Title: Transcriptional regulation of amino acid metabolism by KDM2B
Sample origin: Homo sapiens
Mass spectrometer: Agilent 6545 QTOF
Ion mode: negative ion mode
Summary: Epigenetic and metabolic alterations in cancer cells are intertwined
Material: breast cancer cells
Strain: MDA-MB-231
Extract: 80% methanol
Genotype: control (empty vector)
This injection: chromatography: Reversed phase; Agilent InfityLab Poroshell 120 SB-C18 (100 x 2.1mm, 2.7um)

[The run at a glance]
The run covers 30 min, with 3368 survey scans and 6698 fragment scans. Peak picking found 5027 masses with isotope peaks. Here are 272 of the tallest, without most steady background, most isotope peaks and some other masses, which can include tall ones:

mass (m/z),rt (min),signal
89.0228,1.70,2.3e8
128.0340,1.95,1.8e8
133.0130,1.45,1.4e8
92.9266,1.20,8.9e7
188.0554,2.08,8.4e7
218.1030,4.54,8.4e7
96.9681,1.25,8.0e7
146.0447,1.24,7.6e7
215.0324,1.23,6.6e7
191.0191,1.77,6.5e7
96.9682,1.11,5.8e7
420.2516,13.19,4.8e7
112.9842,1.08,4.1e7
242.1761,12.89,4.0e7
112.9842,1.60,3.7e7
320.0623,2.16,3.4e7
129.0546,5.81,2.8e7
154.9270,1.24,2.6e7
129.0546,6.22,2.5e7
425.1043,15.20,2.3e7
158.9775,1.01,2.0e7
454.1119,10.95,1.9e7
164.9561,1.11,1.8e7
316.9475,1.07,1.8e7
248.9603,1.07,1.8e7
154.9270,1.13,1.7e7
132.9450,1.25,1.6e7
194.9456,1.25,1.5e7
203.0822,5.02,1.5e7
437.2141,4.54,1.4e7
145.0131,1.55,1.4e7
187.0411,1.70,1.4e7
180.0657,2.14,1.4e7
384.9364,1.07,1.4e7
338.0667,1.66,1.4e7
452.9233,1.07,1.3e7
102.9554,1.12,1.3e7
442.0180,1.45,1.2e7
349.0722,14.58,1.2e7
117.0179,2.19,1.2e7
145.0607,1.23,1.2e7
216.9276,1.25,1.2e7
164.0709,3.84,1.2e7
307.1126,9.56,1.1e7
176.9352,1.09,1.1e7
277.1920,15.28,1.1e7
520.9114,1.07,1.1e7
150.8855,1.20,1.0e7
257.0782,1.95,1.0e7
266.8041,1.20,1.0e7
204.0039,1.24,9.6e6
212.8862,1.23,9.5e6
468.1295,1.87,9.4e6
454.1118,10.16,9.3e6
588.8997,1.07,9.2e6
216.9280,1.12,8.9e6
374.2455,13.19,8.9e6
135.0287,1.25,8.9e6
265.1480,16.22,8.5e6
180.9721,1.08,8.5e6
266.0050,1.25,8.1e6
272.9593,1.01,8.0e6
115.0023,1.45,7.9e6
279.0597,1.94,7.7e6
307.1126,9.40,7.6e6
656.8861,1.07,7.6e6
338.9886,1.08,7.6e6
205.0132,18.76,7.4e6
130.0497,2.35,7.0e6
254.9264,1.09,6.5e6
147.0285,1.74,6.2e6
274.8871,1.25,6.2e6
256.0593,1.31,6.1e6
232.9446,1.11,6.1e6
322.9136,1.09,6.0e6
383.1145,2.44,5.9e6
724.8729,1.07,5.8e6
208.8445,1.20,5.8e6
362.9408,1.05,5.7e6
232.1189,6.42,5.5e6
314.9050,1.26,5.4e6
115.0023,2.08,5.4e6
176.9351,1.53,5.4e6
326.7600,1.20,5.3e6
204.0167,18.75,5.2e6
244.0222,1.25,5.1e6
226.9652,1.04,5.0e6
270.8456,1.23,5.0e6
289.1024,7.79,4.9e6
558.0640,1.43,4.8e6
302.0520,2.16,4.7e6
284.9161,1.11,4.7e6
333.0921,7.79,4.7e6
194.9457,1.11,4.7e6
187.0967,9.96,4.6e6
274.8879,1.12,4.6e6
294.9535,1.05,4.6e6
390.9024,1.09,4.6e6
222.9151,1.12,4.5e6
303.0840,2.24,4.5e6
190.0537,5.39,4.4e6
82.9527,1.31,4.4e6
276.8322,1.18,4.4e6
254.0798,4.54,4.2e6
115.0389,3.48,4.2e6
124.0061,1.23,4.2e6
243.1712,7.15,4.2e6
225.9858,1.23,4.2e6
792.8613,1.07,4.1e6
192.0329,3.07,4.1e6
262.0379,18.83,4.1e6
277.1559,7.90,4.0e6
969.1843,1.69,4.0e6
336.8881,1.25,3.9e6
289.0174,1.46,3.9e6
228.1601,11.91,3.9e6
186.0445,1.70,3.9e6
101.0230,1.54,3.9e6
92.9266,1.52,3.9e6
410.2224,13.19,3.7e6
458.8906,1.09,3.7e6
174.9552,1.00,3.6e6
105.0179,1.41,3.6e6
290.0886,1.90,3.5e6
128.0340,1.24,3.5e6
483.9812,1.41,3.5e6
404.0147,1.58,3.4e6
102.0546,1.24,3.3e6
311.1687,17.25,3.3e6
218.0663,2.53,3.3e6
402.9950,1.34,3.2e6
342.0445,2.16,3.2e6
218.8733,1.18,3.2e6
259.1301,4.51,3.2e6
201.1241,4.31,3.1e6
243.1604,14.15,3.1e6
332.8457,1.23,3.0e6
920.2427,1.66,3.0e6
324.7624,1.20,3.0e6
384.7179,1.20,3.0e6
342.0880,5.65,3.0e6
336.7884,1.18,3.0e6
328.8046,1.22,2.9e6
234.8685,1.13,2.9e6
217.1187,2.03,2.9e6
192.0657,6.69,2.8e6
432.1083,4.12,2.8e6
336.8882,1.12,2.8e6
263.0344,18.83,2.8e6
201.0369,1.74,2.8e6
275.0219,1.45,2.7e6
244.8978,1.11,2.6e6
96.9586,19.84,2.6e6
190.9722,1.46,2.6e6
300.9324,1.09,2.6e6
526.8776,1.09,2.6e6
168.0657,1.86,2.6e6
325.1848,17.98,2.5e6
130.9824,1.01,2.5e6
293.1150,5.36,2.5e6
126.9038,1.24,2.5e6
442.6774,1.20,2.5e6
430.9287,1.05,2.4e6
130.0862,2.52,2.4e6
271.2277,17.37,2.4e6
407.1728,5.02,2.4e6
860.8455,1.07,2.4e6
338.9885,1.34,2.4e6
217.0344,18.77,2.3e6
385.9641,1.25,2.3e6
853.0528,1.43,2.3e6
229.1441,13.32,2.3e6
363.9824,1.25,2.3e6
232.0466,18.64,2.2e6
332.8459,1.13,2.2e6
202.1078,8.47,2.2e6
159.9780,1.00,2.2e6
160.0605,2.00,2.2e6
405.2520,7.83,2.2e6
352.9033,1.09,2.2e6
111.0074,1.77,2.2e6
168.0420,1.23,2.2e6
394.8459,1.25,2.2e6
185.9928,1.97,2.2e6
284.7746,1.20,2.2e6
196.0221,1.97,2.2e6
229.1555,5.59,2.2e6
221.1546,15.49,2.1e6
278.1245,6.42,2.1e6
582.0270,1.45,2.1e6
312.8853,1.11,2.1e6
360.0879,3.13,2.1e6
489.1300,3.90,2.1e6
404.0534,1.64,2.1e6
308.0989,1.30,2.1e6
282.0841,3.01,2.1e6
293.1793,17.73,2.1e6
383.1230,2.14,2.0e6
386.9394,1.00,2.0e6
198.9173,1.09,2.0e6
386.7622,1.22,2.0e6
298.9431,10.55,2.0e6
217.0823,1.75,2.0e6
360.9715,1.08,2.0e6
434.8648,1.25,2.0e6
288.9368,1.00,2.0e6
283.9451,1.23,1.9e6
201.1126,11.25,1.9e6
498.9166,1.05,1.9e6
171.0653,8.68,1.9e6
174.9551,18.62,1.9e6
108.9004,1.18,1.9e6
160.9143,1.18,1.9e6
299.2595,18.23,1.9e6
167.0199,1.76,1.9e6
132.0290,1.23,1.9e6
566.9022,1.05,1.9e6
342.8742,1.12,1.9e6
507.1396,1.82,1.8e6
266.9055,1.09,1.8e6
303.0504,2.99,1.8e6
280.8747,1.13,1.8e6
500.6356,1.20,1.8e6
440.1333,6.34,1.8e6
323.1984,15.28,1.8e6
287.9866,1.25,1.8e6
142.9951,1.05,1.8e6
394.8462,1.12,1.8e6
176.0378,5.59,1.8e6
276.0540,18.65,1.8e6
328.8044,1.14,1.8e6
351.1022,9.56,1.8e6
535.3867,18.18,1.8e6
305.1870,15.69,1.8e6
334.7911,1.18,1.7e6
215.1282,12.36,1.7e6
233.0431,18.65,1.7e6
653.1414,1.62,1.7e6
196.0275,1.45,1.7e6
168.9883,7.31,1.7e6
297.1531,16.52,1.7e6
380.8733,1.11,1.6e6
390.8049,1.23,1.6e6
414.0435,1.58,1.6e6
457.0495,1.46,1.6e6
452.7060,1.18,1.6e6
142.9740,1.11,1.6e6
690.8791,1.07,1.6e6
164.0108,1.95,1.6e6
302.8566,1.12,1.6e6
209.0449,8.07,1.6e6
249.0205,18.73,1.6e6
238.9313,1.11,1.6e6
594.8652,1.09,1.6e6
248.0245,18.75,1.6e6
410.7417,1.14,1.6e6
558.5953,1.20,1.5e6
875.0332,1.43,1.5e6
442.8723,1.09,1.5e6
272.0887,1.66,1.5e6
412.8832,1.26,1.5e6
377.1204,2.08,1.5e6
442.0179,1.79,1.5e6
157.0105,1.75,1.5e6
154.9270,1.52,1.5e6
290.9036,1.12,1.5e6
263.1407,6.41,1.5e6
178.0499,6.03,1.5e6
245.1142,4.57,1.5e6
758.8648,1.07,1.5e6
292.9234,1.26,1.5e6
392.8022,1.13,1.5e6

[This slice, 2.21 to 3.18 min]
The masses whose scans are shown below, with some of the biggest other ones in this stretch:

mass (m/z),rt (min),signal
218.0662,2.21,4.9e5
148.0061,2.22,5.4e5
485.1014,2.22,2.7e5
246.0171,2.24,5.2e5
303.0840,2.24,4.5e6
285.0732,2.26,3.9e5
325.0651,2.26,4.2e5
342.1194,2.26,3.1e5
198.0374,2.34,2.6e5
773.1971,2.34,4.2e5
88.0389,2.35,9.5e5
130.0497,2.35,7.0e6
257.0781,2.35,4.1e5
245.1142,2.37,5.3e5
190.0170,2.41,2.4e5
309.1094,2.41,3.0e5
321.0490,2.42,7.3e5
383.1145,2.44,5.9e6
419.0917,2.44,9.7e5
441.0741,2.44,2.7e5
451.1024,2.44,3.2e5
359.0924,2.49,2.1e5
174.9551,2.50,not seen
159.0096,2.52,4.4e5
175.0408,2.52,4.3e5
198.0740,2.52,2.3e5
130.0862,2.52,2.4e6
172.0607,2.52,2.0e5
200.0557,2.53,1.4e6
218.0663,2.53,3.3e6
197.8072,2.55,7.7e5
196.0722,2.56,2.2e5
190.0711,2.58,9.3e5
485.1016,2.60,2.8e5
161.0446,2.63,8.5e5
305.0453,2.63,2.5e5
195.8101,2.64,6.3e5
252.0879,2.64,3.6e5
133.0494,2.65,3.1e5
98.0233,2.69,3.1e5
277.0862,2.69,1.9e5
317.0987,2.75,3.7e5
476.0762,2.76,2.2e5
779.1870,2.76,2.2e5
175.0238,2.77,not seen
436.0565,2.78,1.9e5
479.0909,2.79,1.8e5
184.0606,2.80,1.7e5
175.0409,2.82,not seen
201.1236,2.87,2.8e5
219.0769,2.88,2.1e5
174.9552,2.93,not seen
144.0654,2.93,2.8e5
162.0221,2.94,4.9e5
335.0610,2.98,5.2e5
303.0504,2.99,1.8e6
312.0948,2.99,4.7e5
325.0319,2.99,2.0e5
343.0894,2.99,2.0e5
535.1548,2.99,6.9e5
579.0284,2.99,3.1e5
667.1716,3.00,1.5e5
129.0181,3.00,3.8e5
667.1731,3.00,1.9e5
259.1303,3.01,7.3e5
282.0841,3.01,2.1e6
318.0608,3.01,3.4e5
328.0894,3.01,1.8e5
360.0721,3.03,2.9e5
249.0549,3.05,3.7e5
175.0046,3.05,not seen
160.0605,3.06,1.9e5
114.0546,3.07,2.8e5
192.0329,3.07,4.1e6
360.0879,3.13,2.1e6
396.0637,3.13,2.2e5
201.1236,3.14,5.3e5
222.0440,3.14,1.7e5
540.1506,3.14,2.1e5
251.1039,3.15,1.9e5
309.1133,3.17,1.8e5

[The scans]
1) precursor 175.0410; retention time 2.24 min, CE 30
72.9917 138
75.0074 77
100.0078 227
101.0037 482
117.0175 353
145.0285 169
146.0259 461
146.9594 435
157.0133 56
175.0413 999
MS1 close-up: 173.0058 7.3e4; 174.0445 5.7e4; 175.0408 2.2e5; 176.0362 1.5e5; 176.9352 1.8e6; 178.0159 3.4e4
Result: Mass differences fit CH2O to 145.0285, C2H5NO2 to 100.0078.

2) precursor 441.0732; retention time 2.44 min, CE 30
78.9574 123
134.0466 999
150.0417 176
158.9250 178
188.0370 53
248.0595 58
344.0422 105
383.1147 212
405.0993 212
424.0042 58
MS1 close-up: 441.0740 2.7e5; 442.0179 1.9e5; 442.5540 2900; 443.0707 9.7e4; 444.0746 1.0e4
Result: Composition C14H19ClN6NaO5S-; not identified further. Another ion of the same compound would help confirm this.

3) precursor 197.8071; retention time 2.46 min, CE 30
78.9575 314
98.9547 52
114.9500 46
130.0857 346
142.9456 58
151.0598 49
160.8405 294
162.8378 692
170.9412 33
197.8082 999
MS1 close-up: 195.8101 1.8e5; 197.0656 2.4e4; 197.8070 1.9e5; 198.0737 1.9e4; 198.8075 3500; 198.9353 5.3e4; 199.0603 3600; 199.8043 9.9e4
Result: Likely inorganic or metal-containing ion. This scan alone may not settle the call.

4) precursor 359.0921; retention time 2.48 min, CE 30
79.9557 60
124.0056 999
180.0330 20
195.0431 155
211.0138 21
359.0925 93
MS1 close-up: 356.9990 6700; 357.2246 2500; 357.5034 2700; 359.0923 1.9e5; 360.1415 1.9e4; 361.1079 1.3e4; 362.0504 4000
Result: Likely formula C14H20N2O7S ([M-H]-, ion C14H19N2O7S-).
Ranked candidates for C14H20N2O7S [M-H]-:
CC(NC(Cc1ccc(O)cc1)C(=O)O)C(=O)NCCS(=O)(=O)O (in silico), p=0.18
none of these, p=0.82

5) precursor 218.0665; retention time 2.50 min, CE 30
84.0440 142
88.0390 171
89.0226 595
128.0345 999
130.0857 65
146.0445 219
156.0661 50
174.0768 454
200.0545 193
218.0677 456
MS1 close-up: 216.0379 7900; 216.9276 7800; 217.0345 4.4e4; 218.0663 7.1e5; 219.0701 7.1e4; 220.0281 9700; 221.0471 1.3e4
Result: Composition C8H12NO6-; not identified further.

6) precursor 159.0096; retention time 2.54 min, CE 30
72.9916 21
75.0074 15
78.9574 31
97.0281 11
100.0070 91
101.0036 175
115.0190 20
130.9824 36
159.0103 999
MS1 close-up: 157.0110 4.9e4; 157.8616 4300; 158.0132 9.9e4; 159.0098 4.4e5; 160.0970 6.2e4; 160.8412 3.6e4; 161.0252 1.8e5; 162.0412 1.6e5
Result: Mass differences fit CO2 to 115.0190.

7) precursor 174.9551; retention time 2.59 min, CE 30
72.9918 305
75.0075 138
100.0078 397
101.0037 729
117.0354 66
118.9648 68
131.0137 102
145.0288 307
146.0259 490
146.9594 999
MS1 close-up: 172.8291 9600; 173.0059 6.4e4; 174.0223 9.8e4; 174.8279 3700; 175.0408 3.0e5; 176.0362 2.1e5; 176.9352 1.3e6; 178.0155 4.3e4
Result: Mass differences fit CO to 146.9594.

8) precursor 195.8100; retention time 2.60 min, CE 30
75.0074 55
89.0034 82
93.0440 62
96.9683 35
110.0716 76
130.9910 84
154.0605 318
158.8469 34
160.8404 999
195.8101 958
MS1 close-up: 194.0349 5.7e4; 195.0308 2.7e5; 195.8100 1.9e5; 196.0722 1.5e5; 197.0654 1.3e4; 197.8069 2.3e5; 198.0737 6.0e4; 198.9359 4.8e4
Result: Likely inorganic or metal-containing ion. The spectrum may be mixed.

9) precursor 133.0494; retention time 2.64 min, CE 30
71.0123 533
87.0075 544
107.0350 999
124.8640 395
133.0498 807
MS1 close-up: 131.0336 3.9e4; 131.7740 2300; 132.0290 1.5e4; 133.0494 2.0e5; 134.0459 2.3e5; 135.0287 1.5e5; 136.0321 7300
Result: Composition C5H9O4-; not identified further.
Ranked candidates for C5H10O4 [M-H]-:
2,5-Anhydro-xylitol, OCC1OCC(O)C1O, p=0.10
2,3-Dihydroxy-2-Methylbutanoic Acid, CC(O)C(C)(O)C(=O)O, p=0.10
none of these, p=0.80

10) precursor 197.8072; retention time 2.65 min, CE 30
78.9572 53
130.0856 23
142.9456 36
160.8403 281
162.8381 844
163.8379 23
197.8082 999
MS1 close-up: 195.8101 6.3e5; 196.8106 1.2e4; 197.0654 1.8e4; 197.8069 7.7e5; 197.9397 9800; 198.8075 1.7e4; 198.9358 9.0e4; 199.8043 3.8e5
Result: Likely inorganic or metal-containing ion.

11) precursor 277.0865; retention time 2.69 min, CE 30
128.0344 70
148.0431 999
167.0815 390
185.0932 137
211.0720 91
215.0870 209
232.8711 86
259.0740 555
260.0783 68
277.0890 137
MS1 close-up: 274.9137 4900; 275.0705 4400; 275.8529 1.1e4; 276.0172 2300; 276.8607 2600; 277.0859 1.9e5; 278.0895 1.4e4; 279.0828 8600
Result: Likely gamma-Glutamylmethionine, CSCCC(NC(=O)CCC(N)C(=O)O)C(=O)O or a close isomer (C10H18N2O5S, [M-H]-). Likely class: Carboxylic acids and derivatives.

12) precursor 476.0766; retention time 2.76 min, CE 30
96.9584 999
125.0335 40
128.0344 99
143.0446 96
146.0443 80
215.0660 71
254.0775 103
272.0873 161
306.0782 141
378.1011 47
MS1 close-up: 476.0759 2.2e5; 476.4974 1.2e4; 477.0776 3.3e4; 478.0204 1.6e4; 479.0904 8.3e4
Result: Unassigned.

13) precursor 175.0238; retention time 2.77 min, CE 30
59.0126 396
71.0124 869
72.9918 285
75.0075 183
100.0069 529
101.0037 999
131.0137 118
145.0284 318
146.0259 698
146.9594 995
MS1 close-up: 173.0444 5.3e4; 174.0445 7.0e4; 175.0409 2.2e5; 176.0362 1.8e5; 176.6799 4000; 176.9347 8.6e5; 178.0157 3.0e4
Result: Unknown.

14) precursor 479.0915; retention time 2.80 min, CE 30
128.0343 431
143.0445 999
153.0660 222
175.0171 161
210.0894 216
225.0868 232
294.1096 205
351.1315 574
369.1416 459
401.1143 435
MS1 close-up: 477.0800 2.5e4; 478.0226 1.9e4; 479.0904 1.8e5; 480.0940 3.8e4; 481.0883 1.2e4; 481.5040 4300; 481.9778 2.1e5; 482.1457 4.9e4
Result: Not annotated.

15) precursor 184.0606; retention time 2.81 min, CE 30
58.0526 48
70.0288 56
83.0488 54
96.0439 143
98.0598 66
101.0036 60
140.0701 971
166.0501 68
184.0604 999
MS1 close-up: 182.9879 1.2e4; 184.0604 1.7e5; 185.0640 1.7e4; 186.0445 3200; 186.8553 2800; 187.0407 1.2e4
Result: Likely formula C8H11NO4 ([M-H]-, ion C8H10NO4-).

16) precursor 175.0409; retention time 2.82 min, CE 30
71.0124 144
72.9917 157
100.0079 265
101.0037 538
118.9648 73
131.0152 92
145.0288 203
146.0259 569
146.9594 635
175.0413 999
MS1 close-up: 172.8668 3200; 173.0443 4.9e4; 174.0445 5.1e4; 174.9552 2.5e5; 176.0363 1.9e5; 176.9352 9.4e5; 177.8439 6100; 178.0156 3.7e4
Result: Mass differences fit CH2O to 145.0288, C2H5NO2 to 100.0079.

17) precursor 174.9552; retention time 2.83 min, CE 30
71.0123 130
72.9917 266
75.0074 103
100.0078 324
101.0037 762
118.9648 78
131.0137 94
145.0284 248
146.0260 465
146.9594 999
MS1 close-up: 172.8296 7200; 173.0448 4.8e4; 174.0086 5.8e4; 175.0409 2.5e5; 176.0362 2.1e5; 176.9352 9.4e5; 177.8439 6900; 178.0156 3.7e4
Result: Mass differences fit CO to 146.9594.

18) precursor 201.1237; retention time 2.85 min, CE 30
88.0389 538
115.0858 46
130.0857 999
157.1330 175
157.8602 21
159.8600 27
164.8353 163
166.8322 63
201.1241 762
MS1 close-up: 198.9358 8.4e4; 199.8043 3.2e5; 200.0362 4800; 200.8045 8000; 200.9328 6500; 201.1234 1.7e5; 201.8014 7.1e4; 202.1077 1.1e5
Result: Likely formula C9H18N2O3 ([M-H]-, ion C9H17N2O3-).

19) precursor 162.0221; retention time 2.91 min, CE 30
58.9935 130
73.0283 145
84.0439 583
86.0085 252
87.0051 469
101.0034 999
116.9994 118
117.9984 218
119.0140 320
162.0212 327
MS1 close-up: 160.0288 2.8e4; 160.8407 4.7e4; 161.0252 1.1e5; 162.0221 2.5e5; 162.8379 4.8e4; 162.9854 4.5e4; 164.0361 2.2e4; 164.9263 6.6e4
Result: Mass differences fit HNCO to 119.0140, CH3NO to 116.9994.

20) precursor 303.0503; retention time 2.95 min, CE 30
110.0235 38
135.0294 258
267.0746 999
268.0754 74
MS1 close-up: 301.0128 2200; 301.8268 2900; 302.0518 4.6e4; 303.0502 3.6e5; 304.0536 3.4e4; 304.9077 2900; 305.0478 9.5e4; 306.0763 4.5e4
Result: Composition C10H12ClN4O5-; not identified further. Another ion of the same compound would help confirm this.

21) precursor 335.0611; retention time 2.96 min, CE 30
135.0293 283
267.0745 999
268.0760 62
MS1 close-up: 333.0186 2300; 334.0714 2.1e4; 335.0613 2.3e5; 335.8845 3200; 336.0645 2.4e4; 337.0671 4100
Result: Elutes with scan 20, and together they fit one molecule, C10H12N4O5, as [M+Cl]- there and [M-H+HCOONa]- here. That would make the ion C11H12N4NaO7-.

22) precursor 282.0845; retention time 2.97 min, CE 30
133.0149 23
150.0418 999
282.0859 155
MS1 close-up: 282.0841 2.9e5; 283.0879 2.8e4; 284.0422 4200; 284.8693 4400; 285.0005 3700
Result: [M-H]- of C10H13N5O5; best candidate, uncertain: Guanosine, Nc1nc2c(ncn2C2OC(CO)C(O)C2O)c(=O)[nH]1. Likely class: Purine nucleosides.
Ranked candidates for C10H13N5O5 [M-H]-:
Guanosine, Nc1nc2c(ncn2C2OC(CO)C(O)C2O)c(=O)[nH]1, p=0.65
Crotonoside, Nc1nc(O)nc2c1ncn2C1OC(CO)C(O)C1O, p=0.06
none of these, p=0.29

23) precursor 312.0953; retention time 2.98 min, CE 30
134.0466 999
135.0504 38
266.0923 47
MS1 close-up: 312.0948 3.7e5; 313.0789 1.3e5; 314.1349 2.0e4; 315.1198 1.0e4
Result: [M+HCOO]- of C10H13N5O4, probably Adenosine, Nc1ncnc2c1ncn2C1OC(CO)C(O)C1O.
Ranked candidates for C10H13N5O4 [M+HCOO]-:
Adenosine, Nc1ncnc2c1ncn2C1OC(CO)C(O)C1O, p=0.82
none of these, p=0.18

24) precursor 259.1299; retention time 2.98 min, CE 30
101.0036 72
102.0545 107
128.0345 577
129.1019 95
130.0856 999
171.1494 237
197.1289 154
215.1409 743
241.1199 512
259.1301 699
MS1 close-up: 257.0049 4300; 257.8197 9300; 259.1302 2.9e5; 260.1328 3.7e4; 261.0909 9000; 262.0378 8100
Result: Mass differences fit C5H7NO3 to 130.0856.

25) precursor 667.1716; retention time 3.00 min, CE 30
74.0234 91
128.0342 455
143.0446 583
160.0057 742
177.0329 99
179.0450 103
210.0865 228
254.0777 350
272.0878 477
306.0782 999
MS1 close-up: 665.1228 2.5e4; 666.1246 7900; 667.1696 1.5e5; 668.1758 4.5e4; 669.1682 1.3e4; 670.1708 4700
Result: No annotation.

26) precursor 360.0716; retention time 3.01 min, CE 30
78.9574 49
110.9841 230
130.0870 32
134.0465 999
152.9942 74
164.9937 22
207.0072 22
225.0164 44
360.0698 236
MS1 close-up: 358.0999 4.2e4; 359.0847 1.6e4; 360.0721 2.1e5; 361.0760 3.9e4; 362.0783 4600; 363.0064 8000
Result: [M-H]- of C11H16N5O7P, probably COP(=O)(O)OCC1OC(n2cnc3c(N)ncnc32)C(O)C1O.
Ranked candidates for C11H16N5O7P [M-H]-:
COP(=O)(O)OCC1OC(n2cnc3c(N)ncnc32)C(O)C1O, p=0.72
COP(=O)(O)OC1C(CO)OC(n2cnc3c(N)ncnc32)C1O, p=0.03
none of these, p=0.25

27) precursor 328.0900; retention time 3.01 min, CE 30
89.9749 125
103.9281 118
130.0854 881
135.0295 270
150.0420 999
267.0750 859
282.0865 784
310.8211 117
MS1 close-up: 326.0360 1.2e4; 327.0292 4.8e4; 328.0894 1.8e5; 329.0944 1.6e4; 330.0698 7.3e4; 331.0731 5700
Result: Elutes with scan 22, and together they fit one molecule, C10H13N5O5, as [M-H]- there and [M+HCOO]- here. The ion is then C11H14N5O7-.

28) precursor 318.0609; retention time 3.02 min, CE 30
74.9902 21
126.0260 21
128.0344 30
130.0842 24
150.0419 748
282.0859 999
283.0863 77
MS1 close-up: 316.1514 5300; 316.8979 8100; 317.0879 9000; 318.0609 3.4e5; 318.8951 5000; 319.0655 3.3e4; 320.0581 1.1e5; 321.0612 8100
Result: Elutes with scan 22, and the two masses fit one molecule, C10H13N5O5, as [M-H]- there and [M+Cl]- here. That would make the ion C10H13ClN5O5-.

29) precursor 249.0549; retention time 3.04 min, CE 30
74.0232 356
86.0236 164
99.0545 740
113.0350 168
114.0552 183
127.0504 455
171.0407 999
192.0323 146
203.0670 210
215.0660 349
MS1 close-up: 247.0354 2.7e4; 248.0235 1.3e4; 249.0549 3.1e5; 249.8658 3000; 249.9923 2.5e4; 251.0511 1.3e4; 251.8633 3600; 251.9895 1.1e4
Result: Likely formula C8H14N2O5S ([M-H]-, ion C8H13N2O5S-). Likely class: Carboxylic acids and derivatives.
Ranked candidates for C8H14N2O5S [M-H]-:
CC(O)C(=O)NC(CS)C(=O)NCC(=O)O (in silico), p=0.17
none of these, p=0.83

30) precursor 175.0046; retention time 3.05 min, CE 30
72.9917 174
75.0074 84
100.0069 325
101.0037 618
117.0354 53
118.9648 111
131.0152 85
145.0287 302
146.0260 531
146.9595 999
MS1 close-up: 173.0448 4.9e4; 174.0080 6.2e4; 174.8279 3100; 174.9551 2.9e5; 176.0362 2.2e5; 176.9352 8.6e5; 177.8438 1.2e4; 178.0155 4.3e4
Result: Mass differences fit C2H2O3 to 101.0037.

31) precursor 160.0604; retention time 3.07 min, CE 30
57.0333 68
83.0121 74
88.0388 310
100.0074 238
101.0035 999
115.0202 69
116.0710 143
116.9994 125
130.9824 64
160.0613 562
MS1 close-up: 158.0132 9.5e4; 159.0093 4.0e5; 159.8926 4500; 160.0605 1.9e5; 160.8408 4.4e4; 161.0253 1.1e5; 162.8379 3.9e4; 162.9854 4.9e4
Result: Best ion formula, uncertain: C6H10NO4-.

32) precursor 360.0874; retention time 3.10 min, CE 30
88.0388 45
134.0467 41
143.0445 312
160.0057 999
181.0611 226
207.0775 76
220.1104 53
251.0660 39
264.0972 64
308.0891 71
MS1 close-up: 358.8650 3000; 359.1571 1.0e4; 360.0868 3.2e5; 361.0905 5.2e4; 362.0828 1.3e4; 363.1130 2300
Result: Best ion formula, uncertain: C13H18N3O7S-.
Ranked candidates for C13H19N3O7S [M-H]-:
O=C(O)CNC(=O)C1CSCCC(=O)NC(C(=O)O)CCC(=O)N1, p=0.26
C=CC(=O)NC(CCC(=O)NC(CS)C(=O)NCC(=O)O)C(=O)O (in silico), p=0.08
none of these, p=0.66

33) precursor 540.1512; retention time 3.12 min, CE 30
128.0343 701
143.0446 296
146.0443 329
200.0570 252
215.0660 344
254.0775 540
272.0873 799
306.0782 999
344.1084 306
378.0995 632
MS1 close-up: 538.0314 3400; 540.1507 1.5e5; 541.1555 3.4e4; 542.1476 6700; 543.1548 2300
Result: No annotation.

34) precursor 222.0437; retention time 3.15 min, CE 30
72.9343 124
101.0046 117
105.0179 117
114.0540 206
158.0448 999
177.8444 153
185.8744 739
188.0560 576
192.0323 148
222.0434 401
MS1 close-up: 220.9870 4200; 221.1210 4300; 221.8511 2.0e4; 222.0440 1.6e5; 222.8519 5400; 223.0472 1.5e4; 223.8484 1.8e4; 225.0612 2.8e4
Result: Mass differences fit CH2O to 192.0323.

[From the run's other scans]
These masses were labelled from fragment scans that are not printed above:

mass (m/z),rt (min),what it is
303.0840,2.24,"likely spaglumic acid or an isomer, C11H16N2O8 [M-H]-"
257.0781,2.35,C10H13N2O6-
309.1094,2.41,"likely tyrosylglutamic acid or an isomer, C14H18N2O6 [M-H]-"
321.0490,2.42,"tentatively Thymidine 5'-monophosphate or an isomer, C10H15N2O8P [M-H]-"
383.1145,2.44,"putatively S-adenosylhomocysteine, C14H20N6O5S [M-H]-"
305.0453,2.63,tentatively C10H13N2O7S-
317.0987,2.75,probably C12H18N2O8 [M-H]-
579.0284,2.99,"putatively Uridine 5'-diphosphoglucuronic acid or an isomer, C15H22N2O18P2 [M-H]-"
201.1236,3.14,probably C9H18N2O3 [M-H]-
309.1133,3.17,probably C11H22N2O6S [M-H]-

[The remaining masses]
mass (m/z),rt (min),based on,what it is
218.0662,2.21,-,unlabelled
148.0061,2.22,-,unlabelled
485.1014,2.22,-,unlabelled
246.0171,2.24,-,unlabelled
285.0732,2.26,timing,probably [M-H-H2O]- of the molecule that gives 303.0840 (likely spaglumic acid or an isomer)
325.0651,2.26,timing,probably [M+Na-2H]- of the molecule that gives 303.0840 (likely spaglumic acid or an isomer)
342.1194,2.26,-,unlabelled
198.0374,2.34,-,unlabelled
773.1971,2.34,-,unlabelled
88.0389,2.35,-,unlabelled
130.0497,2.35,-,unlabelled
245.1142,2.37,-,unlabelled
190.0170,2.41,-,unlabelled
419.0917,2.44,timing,probably [M+Cl]- of the molecule that gives 383.1145 (putatively S-adenosylhomocysteine)
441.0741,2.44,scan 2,probably C14H19ClN6NaO5S-
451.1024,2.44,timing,probably [M-H+HCOONa]- of the molecule that gives 383.1145 (putatively S-adenosylhomocysteine)
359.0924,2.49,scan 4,probably C14H20N2O7S [M-H]-
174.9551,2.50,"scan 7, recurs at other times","unlabelled (perhaps background, or a peak's tail)"
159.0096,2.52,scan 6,unlabelled
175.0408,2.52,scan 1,unlabelled
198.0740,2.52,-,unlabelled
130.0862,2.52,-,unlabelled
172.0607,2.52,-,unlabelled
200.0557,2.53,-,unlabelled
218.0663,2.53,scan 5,C8H12NO6-
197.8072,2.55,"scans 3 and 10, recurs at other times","probably an inorganic or metal-containing ion (perhaps background, or a peak's tail)"
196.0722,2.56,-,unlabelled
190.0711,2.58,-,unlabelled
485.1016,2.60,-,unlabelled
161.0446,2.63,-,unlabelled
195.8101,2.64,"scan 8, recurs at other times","probably an inorganic or metal-containing ion (perhaps background, or a peak's tail)"
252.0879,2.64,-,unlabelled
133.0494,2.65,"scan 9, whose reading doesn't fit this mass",unlabelled
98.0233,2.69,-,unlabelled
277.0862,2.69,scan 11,"likely gamma-Glutamylmethionine or an isomer, C10H18N2O5S [M-H]-"
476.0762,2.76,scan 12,unlabelled
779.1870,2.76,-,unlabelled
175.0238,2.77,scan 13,unlabelled
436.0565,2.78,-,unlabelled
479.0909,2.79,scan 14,unlabelled
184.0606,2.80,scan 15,probably C8H11NO4 [M-H]-
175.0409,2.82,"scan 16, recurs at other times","unlabelled (perhaps background, or a peak's tail)"
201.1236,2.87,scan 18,probably C9H18N2O3 [M-H]-
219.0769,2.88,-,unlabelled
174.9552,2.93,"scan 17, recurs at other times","unlabelled (perhaps background, or a peak's tail)"
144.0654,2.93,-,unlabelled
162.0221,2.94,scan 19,unlabelled
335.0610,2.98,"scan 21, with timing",probably [M-H+HCOONa]- of the molecule that gives 303.0504 (C10H12N4O5)
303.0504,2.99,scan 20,"probably C10H12ClN4O5-, which with 335.0610 and 535.1548 fits [M+Cl]- of C10H12N4O5"
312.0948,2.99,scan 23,"likely Adenosine, C10H13N5O4 [M+HCOO]-"
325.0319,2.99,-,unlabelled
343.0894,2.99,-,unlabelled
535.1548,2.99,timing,probably [2M-H]- of the molecule that gives 303.0504 (C10H12N4O5)
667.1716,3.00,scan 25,unlabelled
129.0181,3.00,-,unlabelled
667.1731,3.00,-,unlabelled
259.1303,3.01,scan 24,unlabelled
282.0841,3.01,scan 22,"tentatively Guanosine, C10H13N5O5 [M-H]-"
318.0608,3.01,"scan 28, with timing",probably [M+Cl]- of the molecule that gives 282.0841 (tentatively Guanosine)
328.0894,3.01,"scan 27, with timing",probably [M+HCOO]- of the molecule that gives 282.0841 (tentatively Guanosine)
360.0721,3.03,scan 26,"likely COP(=O)(O)OCC1OC(n2cnc3c(N)ncnc32)C(O)C1O, C11H16N5O7P [M-H]-"
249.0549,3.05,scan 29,probably C8H14N2O5S [M-H]-
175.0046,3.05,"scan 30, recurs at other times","unlabelled (perhaps background, or a peak's tail)"
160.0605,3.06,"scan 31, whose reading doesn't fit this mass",unlabelled
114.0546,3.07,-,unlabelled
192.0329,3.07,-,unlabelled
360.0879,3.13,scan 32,tentatively C13H18N3O7S-
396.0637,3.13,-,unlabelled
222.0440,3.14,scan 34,unlabelled
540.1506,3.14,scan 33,unlabelled
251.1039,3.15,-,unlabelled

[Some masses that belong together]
- At 2.24 min, 3 masses probably come from one molecule, likely spaglumic acid or an isomer (C11H16N2O8): 303.0840 [M-H]-, 325.0651 [M+Na-2H]- and 285.0732 [M-H-H2O]-.
- At 2.44 min, 3 masses probably come from one molecule, putatively S-adenosylhomocysteine (C14H20N6O5S): 383.1145 [M-H]-, 419.0917 [M+Cl]- and 451.1024 [M-H+HCOONa]-.
- At 2.99 min, 3 masses probably come from one molecule, C10H12N4O5: 303.0504 [M+Cl]-, 335.0610 [M-H+HCOONa]- and 535.1548 [2M-H]-.
- At 3.01 min, 3 masses probably come from one molecule, tentatively Guanosine (C10H13N5O5): 282.0841 [M-H]-, 328.0894 [M+HCOO]- and 318.0608 [M+Cl]-.